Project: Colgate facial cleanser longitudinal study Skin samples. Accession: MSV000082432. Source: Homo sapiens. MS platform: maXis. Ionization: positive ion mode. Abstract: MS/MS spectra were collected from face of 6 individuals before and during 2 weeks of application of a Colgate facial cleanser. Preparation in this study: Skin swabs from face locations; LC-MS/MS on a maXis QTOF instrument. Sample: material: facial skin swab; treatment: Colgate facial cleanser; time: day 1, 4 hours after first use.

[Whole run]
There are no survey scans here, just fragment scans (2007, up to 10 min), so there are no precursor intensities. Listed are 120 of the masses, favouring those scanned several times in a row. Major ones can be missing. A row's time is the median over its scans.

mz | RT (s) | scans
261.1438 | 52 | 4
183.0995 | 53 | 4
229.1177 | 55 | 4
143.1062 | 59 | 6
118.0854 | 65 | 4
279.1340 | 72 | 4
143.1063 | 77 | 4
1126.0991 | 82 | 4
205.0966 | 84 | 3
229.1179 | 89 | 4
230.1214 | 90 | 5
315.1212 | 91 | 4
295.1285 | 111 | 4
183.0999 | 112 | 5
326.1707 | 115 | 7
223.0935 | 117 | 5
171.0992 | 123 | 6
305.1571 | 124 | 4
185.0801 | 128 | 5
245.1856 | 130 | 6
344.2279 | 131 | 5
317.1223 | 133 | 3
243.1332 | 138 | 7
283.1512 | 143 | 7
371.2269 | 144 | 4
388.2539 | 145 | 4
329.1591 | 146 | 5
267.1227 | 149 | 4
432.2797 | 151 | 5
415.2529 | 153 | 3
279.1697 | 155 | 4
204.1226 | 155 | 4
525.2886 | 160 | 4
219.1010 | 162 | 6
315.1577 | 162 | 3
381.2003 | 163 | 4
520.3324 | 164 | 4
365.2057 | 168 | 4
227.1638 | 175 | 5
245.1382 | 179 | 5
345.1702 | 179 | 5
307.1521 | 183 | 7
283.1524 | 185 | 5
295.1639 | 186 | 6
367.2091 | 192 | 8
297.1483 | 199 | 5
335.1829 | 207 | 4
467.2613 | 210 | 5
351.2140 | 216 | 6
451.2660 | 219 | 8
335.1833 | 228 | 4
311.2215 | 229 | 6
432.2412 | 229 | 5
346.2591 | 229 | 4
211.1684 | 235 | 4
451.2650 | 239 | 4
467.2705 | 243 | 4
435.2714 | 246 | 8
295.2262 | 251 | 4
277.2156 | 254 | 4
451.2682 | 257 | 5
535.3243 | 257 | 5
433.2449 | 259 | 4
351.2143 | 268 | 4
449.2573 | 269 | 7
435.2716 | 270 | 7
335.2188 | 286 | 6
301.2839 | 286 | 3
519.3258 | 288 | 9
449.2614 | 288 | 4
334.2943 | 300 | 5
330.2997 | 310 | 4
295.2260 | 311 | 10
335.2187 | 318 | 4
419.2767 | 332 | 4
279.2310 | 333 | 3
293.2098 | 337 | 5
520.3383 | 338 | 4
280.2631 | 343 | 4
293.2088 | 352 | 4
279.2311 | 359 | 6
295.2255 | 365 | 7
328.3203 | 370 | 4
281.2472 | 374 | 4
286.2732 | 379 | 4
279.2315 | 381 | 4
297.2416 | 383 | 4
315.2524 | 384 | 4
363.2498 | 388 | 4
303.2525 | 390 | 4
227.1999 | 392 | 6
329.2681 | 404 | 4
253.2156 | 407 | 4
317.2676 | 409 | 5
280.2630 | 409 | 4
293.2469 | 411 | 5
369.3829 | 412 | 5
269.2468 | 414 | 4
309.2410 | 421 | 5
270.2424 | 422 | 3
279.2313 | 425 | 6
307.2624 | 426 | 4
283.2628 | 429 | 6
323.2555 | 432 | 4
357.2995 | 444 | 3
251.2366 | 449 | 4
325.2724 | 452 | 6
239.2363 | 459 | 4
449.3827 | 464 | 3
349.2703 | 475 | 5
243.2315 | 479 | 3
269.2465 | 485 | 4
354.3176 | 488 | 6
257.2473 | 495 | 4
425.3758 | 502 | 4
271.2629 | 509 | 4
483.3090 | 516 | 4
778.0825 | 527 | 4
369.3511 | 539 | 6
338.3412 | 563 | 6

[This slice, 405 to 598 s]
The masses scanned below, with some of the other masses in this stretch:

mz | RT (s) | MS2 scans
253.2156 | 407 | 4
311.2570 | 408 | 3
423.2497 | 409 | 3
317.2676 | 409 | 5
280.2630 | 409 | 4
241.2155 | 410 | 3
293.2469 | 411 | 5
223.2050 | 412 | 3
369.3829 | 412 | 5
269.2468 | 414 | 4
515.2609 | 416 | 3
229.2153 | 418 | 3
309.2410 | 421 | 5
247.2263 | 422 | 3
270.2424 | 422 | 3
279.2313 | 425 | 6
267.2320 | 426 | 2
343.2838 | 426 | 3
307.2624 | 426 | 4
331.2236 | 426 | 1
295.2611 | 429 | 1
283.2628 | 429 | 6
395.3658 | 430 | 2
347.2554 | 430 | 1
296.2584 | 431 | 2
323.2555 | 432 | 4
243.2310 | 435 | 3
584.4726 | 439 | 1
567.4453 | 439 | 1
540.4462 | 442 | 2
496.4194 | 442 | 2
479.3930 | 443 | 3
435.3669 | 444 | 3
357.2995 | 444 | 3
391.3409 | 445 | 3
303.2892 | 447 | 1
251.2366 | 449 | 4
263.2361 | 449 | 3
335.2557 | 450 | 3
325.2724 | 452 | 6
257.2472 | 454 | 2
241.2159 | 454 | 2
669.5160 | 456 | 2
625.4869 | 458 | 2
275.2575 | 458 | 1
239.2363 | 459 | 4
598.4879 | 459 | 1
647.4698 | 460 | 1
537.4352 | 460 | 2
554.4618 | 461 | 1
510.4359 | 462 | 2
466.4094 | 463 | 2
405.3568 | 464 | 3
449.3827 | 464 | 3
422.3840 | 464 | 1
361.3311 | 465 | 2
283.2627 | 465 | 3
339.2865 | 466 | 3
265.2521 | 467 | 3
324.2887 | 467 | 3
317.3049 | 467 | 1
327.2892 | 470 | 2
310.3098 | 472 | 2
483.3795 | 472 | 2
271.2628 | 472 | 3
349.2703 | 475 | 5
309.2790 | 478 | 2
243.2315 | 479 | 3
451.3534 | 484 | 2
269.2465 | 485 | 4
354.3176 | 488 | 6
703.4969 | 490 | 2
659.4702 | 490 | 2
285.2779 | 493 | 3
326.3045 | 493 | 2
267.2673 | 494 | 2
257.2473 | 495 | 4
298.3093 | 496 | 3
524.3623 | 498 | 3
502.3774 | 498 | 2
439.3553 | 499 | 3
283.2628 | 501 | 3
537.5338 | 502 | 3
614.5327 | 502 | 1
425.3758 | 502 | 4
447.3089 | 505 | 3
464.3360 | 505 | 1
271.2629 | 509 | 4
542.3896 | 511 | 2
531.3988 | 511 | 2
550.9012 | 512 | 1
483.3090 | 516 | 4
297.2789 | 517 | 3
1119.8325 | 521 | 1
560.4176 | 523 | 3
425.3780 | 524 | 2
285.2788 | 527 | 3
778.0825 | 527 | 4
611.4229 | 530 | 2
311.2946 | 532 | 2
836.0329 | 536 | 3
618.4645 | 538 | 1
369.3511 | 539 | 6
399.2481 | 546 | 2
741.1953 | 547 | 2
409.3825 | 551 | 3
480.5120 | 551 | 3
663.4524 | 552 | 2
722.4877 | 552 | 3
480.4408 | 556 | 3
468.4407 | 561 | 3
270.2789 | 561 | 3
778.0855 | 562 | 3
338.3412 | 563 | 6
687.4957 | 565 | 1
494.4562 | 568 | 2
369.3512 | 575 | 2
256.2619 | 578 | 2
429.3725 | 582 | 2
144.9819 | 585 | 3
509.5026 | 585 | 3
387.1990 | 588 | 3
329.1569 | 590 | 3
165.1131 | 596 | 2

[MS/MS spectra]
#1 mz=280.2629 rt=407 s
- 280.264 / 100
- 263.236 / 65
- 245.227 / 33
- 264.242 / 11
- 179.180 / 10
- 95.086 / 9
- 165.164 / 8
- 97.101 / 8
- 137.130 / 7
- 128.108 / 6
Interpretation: The ion is C18H34NO+. (p = 1.00).
Assigned peaks: 280.264 C18H34NO+ precursor; 263.236 C18H31O+ (loss of NH3); 245.227 C18H29+ (loss of H2O + NH3); 179.180 C13H23+ (loss of C5H11NO); 165.164 C12H21+ (loss of C6H13NO); 128.108 C7H14NO+ (loss of C11H20); 97.101 C7H13+ (loss of C11H21NO); 95.086 C7H11+ (loss of C11H23NO)

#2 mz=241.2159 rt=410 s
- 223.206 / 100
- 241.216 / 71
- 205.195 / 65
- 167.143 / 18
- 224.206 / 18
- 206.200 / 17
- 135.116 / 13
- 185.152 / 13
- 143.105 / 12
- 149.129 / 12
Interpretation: C15H29O2+; most likely C15H28O2 as [M+H]+. No structure assigned. (p = 0.94).
Assigned peaks: 241.216 C15H29O2+ precursor; 223.206 C15H27O+ (loss of H2O); 205.195 C15H25+ (loss of 2 H2O); 185.152 C11H21O2+ (loss of C4H8); 167.143 C11H19O+ (loss of C4H10O)

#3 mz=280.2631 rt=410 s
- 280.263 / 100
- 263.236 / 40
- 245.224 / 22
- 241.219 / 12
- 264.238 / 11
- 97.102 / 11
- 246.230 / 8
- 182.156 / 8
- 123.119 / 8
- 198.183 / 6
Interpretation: The ion is C18H34NO+. (p = 0.97).
Assigned peaks: 280.263 C18H34NO+ precursor; 263.236 C18H31O+ (loss of NH3); 245.224 C18H29+ (loss of H2O + NH3); 97.102 C7H13+ (loss of C11H21NO)

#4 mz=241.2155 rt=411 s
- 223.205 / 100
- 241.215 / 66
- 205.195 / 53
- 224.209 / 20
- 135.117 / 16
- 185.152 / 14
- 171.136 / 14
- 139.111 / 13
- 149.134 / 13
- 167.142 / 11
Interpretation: C15H29O2+; most likely C15H28O2 as [M+H]+. No structure assigned. (p = 0.94).
Assigned peaks: 241.215 C15H29O2+ precursor; 223.205 C15H27O+ (loss of H2O); 205.195 C15H25+ (loss of 2 H2O); 185.152 C11H21O2+ (loss of C4H8); 167.142 C11H19O+ (loss of C4H10O); 139.111 C9H15O+ (loss of C6H14O)

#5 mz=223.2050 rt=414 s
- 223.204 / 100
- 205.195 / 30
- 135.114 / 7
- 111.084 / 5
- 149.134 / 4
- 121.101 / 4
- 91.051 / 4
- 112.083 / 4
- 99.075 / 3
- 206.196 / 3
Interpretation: Comes out with scan 2, and together they fit one molecule, C15H28O2, as [M+H]+ there and [M+H-H2O]+ here. That would make the ion C15H27O+.
Ranked candidates for C15H26O [M+H]+: Guaiol(-), CC1CCC(C(C)(C)O)CC2=C1CCC2C: 0.43; Patchoulol, CC1CCC2(O)C(C)(C)C3CCC2(C)C1C3: 0.06; CC1CCC2=C1C(O)C(C)(C)CC2C(C)C: 0.03; none of these: 0.48
Assigned peaks: 223.204 C15H27O+ precursor; 205.195 C15H25+ (loss of H2O); 121.101 C9H13+ (loss of C6H14O)

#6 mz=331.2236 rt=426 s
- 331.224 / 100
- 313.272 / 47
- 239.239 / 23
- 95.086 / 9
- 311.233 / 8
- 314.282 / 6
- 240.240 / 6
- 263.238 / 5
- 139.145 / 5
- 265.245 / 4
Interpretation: Best ion formula, uncertain: C19H32NaO3+. This ion alone may not settle the call.

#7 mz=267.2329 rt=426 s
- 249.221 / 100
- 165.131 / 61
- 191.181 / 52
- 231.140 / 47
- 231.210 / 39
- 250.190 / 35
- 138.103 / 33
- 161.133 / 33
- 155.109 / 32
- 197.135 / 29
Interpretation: The ion is C17H31O2+. This scan alone may not settle the call.

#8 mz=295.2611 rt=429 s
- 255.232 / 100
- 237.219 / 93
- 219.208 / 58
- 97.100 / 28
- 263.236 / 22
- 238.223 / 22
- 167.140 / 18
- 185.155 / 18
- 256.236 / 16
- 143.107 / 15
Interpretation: A weak lead: FA 18:2 methyl ester, C19H34O2, [M+H]+. This scan alone may not settle the call. (p = 0.54).
Assigned peaks: 263.236 C18H31O+ (loss of CH4O); 255.232 C16H31O2+ (loss of C3H4); 185.155 C11H21O2+ (loss of C8H14); 143.107 C8H15O2+ (loss of C11H20); 97.100 C7H13+ (loss of C12H22O2)

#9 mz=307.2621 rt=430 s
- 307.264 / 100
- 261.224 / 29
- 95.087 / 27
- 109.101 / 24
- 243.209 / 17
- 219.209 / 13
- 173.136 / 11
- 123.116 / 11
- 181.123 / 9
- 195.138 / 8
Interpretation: The ion is C20H35O2+. Possibly formed in the source.

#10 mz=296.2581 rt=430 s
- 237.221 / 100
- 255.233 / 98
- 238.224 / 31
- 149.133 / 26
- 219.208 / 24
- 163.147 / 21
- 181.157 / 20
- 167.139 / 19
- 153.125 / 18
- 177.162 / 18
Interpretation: Best ion formula, uncertain: C18H34NO2+. This scan alone may not settle the call. (p = 0.88).
Assigned peaks: 255.233 C16H31O2+ (loss of C2H3N); 237.221 C16H29O+ (loss of C2H5NO); 177.162 C13H21+ (loss of C5H13NO2); 163.147 C12H19+ (loss of C6H15NO2); 149.133 C11H17+ (loss of C7H17NO2)

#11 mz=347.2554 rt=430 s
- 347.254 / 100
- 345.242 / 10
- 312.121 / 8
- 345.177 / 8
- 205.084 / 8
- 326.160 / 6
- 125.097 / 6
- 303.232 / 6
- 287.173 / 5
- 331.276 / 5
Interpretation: The ion is C20H36NaO3+. This ion alone may not settle the call.

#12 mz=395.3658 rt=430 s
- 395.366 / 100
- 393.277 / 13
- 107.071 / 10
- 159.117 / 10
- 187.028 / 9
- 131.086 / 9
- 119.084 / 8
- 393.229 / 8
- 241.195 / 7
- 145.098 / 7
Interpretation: Best ion formula, uncertain: C29H47+. This scan alone may not settle the call.

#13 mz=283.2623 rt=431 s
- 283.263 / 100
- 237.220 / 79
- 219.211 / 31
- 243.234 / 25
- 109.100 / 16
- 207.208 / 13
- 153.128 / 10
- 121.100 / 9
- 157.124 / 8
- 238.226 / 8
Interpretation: C18H35O2+; most likely C18H34O2 as [M+H]+. No structure assigned. (p = 0.85). Likely class: Fatty Acyls. This scan alone may not settle the call.
Assigned peaks: 283.263 C18H35O2+ precursor; 237.220 C16H29O+ (loss of C2H6O); 219.211 C16H27+; 153.128 C10H17O+ (loss of C8H18O); 121.100 C9H13+; 109.100 C8H13+ (loss of C10H22O2)

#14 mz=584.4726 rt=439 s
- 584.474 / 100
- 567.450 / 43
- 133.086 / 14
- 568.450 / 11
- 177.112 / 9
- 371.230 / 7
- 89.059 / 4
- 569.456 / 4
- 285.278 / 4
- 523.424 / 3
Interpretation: C30H66NO9+; most likely C30H62O9 as [M+NH4]+. No structure assigned. (p = 0.92). Likely class: Organooxygen compounds.
Ranked candidates for C30H62O9 [M+NH4]+: CCCCCCCCCCCCCCOCCOCCOCCOCCOCCOCCOCCOCCO: 0.51; none of these: 0.49
Assigned peaks: 584.474 C30H66NO9+ precursor; 567.450 C30H63O9+ (loss of NH3); 523.424 C28H59O8+ (loss of C2H7NO); 285.278 C18H37O2+; 177.112 C8H17O4+; 133.086 C6H13O3+; 89.059 C4H9O2+

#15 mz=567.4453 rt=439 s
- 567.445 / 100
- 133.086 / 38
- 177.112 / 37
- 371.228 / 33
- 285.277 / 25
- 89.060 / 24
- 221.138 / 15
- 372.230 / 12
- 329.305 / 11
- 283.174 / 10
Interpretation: Elutes with scan 14, and the two masses fit one molecule, C30H62O9, as [M+NH4]+ there and [M+H]+ here. The ion is then C30H63O9+.
Ranked candidates for C30H62O9 [M+H]+: CCCCCCCCCCCCCCOCCOCCOCCOCCOCCOCCOCCOCCO: 0.49; none of these: 0.51
Assigned peaks: 567.445 C30H63O9+ precursor; 371.228 C16H35O9+ (loss of C14H28); 329.305 C20H41O3+; 285.277 C18H37O2+; 283.174 C12H27O7+; 221.138 C10H21O5+; 177.112 C8H17O4+; 133.086 C6H13O3+; 89.060 C4H9O2+

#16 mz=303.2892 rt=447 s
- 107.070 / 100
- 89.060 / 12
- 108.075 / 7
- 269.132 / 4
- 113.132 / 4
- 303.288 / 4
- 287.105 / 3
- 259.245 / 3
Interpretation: Tentatively 2-(2-tetradecoxyethoxy)ethanol, CCCCCCCCCCCCCCOCCOCCO or a related isomer (C18H38O3, [M+H]+). (p = 0.50).
Assigned peaks: 303.288 C18H39O3+ precursor; 113.132 C8H17+ (loss of C10H22O3); 107.070 C4H11O3+ (loss of C14H28)

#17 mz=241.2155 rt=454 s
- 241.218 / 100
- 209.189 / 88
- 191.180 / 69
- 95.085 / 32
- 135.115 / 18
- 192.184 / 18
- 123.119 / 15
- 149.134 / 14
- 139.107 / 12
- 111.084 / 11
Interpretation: C15H29O2+; most likely C15H28O2 as [M+H]+. No structure assigned. This scan alone may not settle the call. (p = 0.90).
Assigned peaks: 241.218 C15H29O2+ precursor; 209.189 C14H25O+ (loss of CH4O); 191.180 C14H23+; 95.085 C7H11+ (loss of C8H18O2)

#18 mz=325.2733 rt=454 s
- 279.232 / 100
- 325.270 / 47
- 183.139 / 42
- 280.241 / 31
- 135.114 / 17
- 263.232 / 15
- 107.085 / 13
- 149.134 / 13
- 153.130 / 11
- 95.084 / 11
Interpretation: Elutes with scan 16, and together they fit one molecule, C18H38O3, as [M+H]+ there and [M+Na]+ here. From this scan alone: Best ion formula, uncertain: C20H37O3+. (p = 0.84).
Assigned peaks: 325.270 C20H37O3+ precursor; 279.232 C18H31O2+ (loss of C2H6O); 183.139 C11H19O2+ (loss of C9H18O); 107.085 C8H11+

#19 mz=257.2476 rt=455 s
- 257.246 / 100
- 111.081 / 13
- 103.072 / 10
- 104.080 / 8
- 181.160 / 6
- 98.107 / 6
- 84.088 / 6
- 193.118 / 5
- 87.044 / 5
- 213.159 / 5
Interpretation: The ion is C16H33O2+. This scan alone may not settle the call.

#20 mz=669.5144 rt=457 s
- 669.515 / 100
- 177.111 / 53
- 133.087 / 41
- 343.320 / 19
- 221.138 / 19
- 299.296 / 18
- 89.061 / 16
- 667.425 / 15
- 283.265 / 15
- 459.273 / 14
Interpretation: C35H73O11+; most likely C35H72O11 as [M+H]+. No structure assigned. (p = 0.86). Likely class: Organooxygen compounds.
Ranked candidates for C35H72O11 [M+H]+: CCCCCCCCCCCCCCCOCCOCCOCCOCCOCCOCCOCCOCCOCCOCCO: 0.37; none of these: 0.63
Assigned peaks: 669.515 C35H73O11+ precursor; 343.320 C21H43O3+; 299.296 C19H39O2+; 283.265 C18H35O2+; 221.138 C10H21O5+; 177.111 C8H17O4+; 133.087 C6H13O3+; 89.061 C4H9O2+

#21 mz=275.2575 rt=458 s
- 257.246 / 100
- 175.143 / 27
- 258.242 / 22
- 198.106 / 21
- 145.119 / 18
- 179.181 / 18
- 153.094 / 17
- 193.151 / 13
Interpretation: Best ion formula, uncertain: C16H35O3+.

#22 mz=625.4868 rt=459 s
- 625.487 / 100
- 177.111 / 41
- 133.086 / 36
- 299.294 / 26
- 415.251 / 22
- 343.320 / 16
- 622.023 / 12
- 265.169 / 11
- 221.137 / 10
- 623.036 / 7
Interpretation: C33H69O10+; most likely C33H68O10 as [M+H]+. No structure assigned. (p = 0.94). Likely class: Organooxygen compounds.
Ranked candidates for C33H68O10 [M+H]+: CCCCCCCCCCCCCCCOCCOCCOCCOCCOCCOCCOCCOCCOCCO: 0.34; none of these: 0.66
Assigned peaks: 625.487 C33H69O10+ precursor; 415.251 C18H39O10+; 343.320 C21H43O3+; 299.294 C19H39O2+; 221.137 C10H21O5+; 177.111 C8H17O4+; 133.086 C6H13O3+

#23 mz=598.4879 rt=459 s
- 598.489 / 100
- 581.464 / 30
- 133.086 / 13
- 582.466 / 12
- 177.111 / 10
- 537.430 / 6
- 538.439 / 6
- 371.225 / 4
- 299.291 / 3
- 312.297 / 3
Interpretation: C31H68NO9+; most likely C31H64O9 as [M+NH4]+. No structure assigned. (p = 0.77).
Ranked candidates for C31H64O9 [M+NH4]+: CCCCCCCCCCCCCCCOCCOCCOCCOCCOCCOCCOCCOCCO: 0.51; none of these: 0.49
Assigned peaks: 598.489 C31H68NO9+ precursor; 581.464 C31H65O9+ (loss of NH3); 371.225 C16H35O9+

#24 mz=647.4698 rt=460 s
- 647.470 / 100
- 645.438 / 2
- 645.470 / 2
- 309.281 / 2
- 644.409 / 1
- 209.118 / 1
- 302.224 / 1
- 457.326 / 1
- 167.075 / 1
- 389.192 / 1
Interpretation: Comes out with scan 22, and the two masses fit one molecule, C33H68O10, as [M+H]+ there and [M+Na]+ here. That would make the ion C33H68NaO10+.

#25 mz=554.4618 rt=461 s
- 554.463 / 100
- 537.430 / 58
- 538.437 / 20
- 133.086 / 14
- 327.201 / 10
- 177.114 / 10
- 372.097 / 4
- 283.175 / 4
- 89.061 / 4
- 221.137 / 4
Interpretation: The ion is C29H64NO8+. This ion alone may not settle the call.

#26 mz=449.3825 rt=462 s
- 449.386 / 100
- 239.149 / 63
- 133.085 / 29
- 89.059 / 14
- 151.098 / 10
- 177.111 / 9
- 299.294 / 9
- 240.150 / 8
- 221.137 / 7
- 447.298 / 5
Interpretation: The ion is C25H53O6+. (p = 0.99).
Assigned peaks: 449.386 C25H53O6+ precursor; 299.294 C19H39O2+ (loss of C6H14O4); 239.149 C10H23O6+; 151.098 C6H15O4+

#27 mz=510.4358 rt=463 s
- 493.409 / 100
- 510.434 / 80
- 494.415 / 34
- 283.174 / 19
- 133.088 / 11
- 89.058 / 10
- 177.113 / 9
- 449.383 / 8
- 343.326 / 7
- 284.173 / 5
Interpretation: Tentatively CCCCCCCCCCCCCCCOCCOCCOCCOCCOCCOCCO or a related isomer (C27H56O7, [M+NH4]+). (p = 0.61). Likely class: Organooxygen compounds.
Assigned peaks: 510.434 C27H60NO7+ precursor; 493.409 C27H57O7+ (loss of NH3); 449.383 C25H53O6+ (loss of C2H7NO); 283.174 C12H27O7+

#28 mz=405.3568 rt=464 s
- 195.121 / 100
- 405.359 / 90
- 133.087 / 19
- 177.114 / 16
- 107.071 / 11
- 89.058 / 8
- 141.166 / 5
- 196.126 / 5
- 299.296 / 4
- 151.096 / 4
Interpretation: Tentatively 2-[2-[2-(2-pentadecoxyethoxy)ethoxy]ethoxy]ethanol, CCCCCCCCCCCCCCCOCCOCCOCCOCCO or a related isomer (C23H48O5, [M+H]+). (p = 0.64). Likely class: Organooxygen compounds.
Assigned peaks: 405.359 C23H49O5+ precursor; 299.296 C19H39O2+ (loss of C4H10O3); 195.121 C8H19O5+; 107.071 C4H11O3+

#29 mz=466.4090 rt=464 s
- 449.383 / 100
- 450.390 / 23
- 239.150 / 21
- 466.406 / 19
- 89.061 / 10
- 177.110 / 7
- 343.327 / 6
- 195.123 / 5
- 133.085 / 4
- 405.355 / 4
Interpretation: Best ion formula, uncertain: C25H56NO6+. This ion alone may not settle the call. (p = 0.78).
Assigned peaks: 466.406 C25H56NO6+ precursor; 449.383 C25H53O6+ (loss of NH3); 239.150 C10H23O6+; 195.123 C8H19O5+

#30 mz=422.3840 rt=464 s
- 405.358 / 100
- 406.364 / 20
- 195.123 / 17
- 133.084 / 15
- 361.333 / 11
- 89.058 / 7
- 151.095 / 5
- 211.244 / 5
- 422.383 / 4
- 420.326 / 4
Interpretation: Appears at about the same time as scan 28, and together they fit one molecule, C23H48O5, as [M+H]+ there and [M+NH4]+ here. The ion is then C23H52NO5+.
Ranked candidates for C23H48O5 [M+NH4]+: 2-[2-[2-(2-pentadecoxyethoxy)ethoxy]ethoxy]ethanol, CCCCCCCCCCCCCCCOCCOCCOCCOCCO: 0.24; none of these: 0.76
Assigned peaks: 422.383 C23H52NO5+ precursor; 405.358 C23H49O5+ (loss of NH3); 361.333 C21H45O4+ (loss of C2H7NO); 195.123 C8H19O5+

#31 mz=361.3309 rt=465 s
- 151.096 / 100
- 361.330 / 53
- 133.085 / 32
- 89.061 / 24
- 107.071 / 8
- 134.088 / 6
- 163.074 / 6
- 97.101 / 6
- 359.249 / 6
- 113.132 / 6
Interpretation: Tentatively 2-[2-(2-pentadecoxyethoxy)ethoxy]ethanol, CCCCCCCCCCCCCCCOCCOCCOCCO or a related isomer (C21H44O4, [M+H]+). (p = 0.66). Likely class: Organooxygen compounds.
Assigned peaks: 361.330 C21H45O4+ precursor; 151.096 C6H15O4+; 113.132 C8H17+; 107.071 C4H11O3+; 97.101 C7H13+

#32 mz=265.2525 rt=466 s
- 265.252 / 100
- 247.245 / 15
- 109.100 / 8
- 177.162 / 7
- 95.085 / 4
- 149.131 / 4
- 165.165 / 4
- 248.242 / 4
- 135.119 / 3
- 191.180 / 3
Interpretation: The ion is C18H33O+.

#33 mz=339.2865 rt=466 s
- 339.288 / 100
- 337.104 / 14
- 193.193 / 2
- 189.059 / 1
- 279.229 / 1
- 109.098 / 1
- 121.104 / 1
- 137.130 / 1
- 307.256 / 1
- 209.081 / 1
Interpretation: Best ion formula, uncertain: C21H39O3+. This scan alone may not settle the call.

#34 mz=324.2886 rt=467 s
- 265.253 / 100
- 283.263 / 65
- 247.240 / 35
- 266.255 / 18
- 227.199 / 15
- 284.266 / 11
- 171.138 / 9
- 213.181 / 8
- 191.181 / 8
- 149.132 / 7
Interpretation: Best ion formula, uncertain: C20H38NO2+. (p = 0.64).
Assigned peaks: 283.263 C18H35O2+ (loss of C2H3N); 265.253 C18H33O+ (loss of C2H5NO); 247.240 C18H31+ (loss of C2H7NO2); 227.199 C14H27O2+ (loss of C6H11N); 191.181 C14H23+ (loss of C6H15NO2); 171.138 C10H19O2+ (loss of C10H19N); 149.132 C11H17+ (loss of C9H21NO2)

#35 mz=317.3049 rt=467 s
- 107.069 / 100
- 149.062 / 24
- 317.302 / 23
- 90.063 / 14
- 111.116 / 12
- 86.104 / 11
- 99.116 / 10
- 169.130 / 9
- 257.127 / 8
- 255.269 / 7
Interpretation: Best ion formula, uncertain: C19H41O3+. (p = 0.81).
Ranked candidates for C19H40O3 [M+H]+: 5-butoxyperoxy-5-butylundecane, CCCCCCC(CCCC)(CCCC)OOOCCCC: 0.05; 5-butoxyperoxypentadecane, CCCCCCCCCCC(CCCC)OOOCCCC: 0.04; 3-(7-butylundecoxy)-2-methoxypropan-1-ol, CCCCC(CCCC)CCCCCCOCC(CO)OC: 0.03; none of these: 0.88
Assigned peaks: 317.302 C19H41O3+ precursor; 255.269 C17H35O+ (loss of C2H6O2); 111.116 C8H15+; 107.069 C4H11O3+; 99.116 C7H15+

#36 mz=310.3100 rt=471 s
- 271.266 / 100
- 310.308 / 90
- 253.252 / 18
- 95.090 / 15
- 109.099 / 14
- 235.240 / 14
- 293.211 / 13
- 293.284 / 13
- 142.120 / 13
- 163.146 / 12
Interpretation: Best ion formula, uncertain: C20H40NO+. Much of the strong signal is not assigned to this ion.

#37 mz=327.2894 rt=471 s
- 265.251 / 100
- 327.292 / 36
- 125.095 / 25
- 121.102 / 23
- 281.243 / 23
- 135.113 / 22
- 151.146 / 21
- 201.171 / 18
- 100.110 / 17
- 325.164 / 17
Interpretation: Best ion formula, uncertain: C20H39O3+.

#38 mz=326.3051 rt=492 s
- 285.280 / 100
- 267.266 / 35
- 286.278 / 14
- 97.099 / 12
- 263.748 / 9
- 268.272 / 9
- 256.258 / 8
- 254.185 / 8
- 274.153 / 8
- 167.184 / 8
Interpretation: The ion is C20H40NO2+. (p = 1.00).
Assigned peaks: 285.280 C18H37O2+ (loss of C2H3N); 267.266 C18H35O+ (loss of C2H5NO)

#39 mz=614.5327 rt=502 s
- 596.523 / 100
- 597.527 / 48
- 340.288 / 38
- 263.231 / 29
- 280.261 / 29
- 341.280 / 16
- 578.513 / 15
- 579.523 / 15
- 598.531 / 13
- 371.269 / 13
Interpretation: The ion is C36H72NO6+. (p = 0.94).
Assigned peaks: 596.523 C36H70NO5+ (loss of H2O); 578.513 C36H68NO4+ (loss of 2 H2O); 280.261 C18H34NO+

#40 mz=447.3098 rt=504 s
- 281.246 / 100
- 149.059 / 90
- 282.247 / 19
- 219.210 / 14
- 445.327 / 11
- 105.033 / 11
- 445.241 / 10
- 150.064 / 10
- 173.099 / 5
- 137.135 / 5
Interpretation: C27H43O5+; most likely C27H42O5 as [M+H]+. No structure assigned. (p = 0.92). Likely class: Benzene and substituted derivatives.
Ranked candidates for C27H42O5 [M+H]+: CCCCCCC=CCCCCCCCC(=O)OCCOCCOC(=O)c1ccccc1 (in silico): 0.21; none of these: 0.79
Assigned peaks: 281.246 C18H33O2+ (loss of C9H10O3); 219.210 C16H27+; 149.059 C9H9O2+; 105.033 C7H5O+

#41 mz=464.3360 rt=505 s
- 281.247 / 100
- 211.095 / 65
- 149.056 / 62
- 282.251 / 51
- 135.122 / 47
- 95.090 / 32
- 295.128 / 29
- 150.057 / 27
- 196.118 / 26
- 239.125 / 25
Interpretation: Comes out with scan 40, and the two masses fit one molecule, C27H42O5, as [M+H]+ there and [M+NH4]+ here. The ion is then C27H46NO5+.

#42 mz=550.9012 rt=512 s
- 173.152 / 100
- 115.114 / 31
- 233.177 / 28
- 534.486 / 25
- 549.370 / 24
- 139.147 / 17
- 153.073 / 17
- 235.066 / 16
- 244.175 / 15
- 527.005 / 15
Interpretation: Small ions: 139.147 C10H19+.

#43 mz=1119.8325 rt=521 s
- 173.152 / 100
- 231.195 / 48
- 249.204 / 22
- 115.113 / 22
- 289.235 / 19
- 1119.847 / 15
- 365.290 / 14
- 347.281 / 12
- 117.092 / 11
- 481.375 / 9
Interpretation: Small ions: 117.092 C6H13O2+, 115.113 C7H15O+.

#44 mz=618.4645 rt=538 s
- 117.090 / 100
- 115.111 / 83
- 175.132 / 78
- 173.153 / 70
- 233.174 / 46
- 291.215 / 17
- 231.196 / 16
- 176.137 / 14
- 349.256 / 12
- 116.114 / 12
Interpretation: Not annotated.

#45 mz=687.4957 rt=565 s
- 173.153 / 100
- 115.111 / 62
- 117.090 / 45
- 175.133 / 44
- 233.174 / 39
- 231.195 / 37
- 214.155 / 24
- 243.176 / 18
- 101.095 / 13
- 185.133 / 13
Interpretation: Formula candidates: C37H71N2O7S+, score 0.09.

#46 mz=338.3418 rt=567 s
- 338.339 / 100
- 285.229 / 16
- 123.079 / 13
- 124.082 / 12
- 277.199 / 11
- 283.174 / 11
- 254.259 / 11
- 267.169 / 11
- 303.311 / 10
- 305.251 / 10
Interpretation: The ion is C22H44NO+. This scan alone may not settle the call.

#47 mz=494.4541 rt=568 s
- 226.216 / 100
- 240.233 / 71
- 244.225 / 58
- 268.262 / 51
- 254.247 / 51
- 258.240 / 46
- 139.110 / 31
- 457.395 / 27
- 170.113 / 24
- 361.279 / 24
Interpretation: Best ion formula, uncertain: C31H60NO3+. This scan alone may not settle the call.

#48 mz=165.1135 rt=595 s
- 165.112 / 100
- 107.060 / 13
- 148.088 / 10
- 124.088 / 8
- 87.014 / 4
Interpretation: The ion is C8H13N4+. (p = 0.99).
Assigned peaks: 165.112 C8H13N4+ precursor; 124.088 C6H10N3+ (loss of C2H3N); 107.060 C6H7N2+ (loss of C2H6N2)

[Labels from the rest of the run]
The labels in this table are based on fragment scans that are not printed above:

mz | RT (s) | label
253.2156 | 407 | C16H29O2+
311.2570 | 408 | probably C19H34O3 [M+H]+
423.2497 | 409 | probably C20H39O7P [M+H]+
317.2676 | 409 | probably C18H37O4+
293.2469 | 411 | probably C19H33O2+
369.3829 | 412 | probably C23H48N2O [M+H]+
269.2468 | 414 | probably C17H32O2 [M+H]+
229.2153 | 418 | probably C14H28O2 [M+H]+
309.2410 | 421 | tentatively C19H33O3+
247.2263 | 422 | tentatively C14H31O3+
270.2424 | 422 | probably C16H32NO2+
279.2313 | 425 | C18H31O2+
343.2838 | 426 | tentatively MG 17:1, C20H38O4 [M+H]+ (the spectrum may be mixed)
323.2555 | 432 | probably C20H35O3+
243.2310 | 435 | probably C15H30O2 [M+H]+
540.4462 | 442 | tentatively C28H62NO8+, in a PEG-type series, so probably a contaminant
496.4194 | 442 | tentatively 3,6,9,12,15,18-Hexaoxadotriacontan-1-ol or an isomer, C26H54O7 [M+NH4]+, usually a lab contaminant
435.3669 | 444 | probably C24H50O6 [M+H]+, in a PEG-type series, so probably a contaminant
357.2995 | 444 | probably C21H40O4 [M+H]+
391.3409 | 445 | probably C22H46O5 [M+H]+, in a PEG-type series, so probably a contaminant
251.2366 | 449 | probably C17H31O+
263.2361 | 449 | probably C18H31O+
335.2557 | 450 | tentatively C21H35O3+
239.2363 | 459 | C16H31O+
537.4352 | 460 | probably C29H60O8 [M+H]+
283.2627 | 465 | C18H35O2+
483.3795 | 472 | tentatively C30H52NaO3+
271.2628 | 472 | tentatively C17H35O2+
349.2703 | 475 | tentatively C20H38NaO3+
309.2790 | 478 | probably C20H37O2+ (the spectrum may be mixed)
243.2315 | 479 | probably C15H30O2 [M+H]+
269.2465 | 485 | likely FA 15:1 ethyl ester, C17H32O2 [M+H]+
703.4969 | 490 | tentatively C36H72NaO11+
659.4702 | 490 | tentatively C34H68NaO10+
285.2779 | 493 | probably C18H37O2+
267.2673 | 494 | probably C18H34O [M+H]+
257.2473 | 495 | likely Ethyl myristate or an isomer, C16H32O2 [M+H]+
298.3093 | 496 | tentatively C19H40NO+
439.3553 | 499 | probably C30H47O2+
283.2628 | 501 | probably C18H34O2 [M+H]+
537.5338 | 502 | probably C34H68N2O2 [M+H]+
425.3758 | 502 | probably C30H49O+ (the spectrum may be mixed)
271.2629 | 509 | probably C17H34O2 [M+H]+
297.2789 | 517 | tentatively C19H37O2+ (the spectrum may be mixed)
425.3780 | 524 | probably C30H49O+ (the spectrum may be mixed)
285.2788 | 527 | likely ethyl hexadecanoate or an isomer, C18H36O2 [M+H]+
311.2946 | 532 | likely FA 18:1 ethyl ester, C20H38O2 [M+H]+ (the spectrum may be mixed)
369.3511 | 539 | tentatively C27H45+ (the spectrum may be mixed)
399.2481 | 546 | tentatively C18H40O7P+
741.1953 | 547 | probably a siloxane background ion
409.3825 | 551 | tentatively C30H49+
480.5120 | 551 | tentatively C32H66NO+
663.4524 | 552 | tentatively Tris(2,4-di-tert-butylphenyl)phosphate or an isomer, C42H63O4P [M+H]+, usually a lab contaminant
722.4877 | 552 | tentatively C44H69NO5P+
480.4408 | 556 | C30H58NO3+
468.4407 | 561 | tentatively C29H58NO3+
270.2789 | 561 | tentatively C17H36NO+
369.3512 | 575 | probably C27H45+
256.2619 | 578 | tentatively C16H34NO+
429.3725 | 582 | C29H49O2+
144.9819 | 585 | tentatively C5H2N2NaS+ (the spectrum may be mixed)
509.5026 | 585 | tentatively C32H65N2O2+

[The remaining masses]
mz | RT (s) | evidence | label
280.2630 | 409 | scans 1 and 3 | C18H34NO+
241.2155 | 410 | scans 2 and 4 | probably C15H28O2 [M+H]+
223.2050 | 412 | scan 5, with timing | probably [M+H-H2O]+ of the molecule that gives 241.2155 (C15H28O2)
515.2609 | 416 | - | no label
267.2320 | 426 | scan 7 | probably C17H31O2+
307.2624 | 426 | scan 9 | probably C20H35O2+
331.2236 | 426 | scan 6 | tentatively C19H32NaO3+
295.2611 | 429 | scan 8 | tentatively FA 18:2 methyl ester, C19H34O2 [M+H]+
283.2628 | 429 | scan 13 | probably C18H34O2 [M+H]+
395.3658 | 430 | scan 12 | tentatively C29H47+
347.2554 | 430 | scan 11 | probably C20H36NaO3+
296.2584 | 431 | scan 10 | tentatively C18H34NO2+
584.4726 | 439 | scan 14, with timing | probably [M+NH4]+ of the molecule that gives 567.4453 (C30H62O9), in a PEG-type series, so probably a contaminant
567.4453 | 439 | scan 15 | probably C30H62O9 [M+H]+, in a PEG-type series, so probably a contaminant
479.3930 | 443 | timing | probably [M+H]+ of the molecule that gives 496.4194 (tentatively 3,6,9,12,15,18-Hexaoxadotriacontan-1-ol or an isomer), usually a lab contaminant
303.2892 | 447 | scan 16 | tentatively 2-(2-tetradecoxyethoxy)ethanol or an isomer, C18H38O3 [M+H]+, usually a lab contaminant
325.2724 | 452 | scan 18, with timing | tentatively C20H37O3+, though it may just be [M+Na]+ of the molecule that gives 303.2892 (tentatively 2-(2-tetradecoxyethoxy)ethanol or an isomer), usually a lab contaminant
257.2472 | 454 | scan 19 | probably C16H33O2+
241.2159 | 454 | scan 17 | probably C15H28O2 [M+H]+
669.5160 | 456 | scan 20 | probably C35H72O11 [M+H]+
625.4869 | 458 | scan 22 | probably C33H68O10 [M+H]+
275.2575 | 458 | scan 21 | tentatively C16H35O3+
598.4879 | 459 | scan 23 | probably C31H64O9 [M+NH4]+, in a PEG-type series, so probably a contaminant
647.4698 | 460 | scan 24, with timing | probably [M+Na]+ of the molecule that gives 625.4869 (C33H68O10)
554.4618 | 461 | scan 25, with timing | probably [M+NH4]+ of the molecule that gives 537.4352 (C29H60O8)
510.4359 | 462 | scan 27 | tentatively CCCCCCCCCCCCCCCOCCOCCOCCOCCOCCOCCO or an isomer, C27H56O7 [M+NH4]+, usually a lab contaminant
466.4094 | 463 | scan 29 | tentatively C25H56NO6+, in a PEG-type series, so probably a contaminant
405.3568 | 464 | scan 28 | tentatively 2-[2-[2-(2-pentadecoxyethoxy)ethoxy]ethoxy]ethanol or an isomer, C23H48O5 [M+H]+, usually a lab contaminant
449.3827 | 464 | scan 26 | C25H53O6+
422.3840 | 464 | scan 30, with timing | probably [M+NH4]+ of the molecule that gives 405.3568 (C23H48O5), usually a lab contaminant
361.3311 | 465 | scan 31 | tentatively 2-[2-(2-pentadecoxyethoxy)ethoxy]ethanol or an isomer, C21H44O4 [M+H]+, usually a lab contaminant
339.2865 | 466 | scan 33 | tentatively C21H39O3+
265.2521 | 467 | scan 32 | probably C18H33O+
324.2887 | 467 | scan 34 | tentatively C20H38NO2+
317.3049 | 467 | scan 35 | tentatively C19H41O3+
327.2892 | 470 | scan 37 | tentatively C20H39O3+
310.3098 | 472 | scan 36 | tentatively C20H40NO+ (the spectrum may be mixed)
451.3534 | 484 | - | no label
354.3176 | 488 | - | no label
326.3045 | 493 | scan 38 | C20H40NO2+
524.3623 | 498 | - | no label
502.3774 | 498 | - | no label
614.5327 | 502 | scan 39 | C36H72NO6+
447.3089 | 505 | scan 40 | probably C27H42O5 [M+H]+
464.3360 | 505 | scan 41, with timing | probably [M+NH4]+ of the molecule that gives 447.3089 (C27H42O5)
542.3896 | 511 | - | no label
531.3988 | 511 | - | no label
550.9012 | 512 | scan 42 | no label
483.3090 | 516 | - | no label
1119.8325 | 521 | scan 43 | no label
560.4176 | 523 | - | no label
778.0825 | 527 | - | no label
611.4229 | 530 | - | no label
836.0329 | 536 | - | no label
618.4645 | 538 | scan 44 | no label
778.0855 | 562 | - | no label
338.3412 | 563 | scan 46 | probably C22H44NO+
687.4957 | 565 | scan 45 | no label
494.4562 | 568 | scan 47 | tentatively C31H60NO3+
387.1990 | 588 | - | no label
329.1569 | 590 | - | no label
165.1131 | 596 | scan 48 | C8H13N4+

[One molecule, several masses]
- At 410 s, 2 masses probably come from one molecule, C15H28O2: 241.2155 [M+H]+ and 223.2050 [M+H-H2O]+.
- At 439 s, 2 masses probably come from one molecule, C30H62O9, in a PEG-type series, so probably a contaminant: 567.4453 [M+H]+ and 584.4726 [M+NH4]+.
- At 442 s, 2 masses probably come from one molecule, tentatively 3,6,9,12,15,18-Hexaoxadotriacontan-1-ol or an isomer (C26H54O7), usually a lab contaminant: 496.4194 [M+NH4]+ and 479.3930 [M+H]+.
- At 458 s, 2 masses probably come from one molecule, C33H68O10: 625.4869 [M+H]+ and 647.4698 [M+Na]+.
- At 460 s, 2 masses probably come from one molecule, C29H60O8: 537.4352 [M+H]+ and 554.4618 [M+NH4]+.
- At 464 s, 2 masses probably come from one molecule, tentatively 2-[2-[2-(2-pentadecoxyethoxy)ethoxy]ethoxy]ethanol or an isomer (C23H48O5), usually a lab contaminant: 405.3568 [M+H]+ and 422.3840 [M+NH4]+.
- At 505 s, 2 masses probably come from one molecule, C27H42O5: 447.3089 [M+H]+ and 464.3360 [M+NH4]+.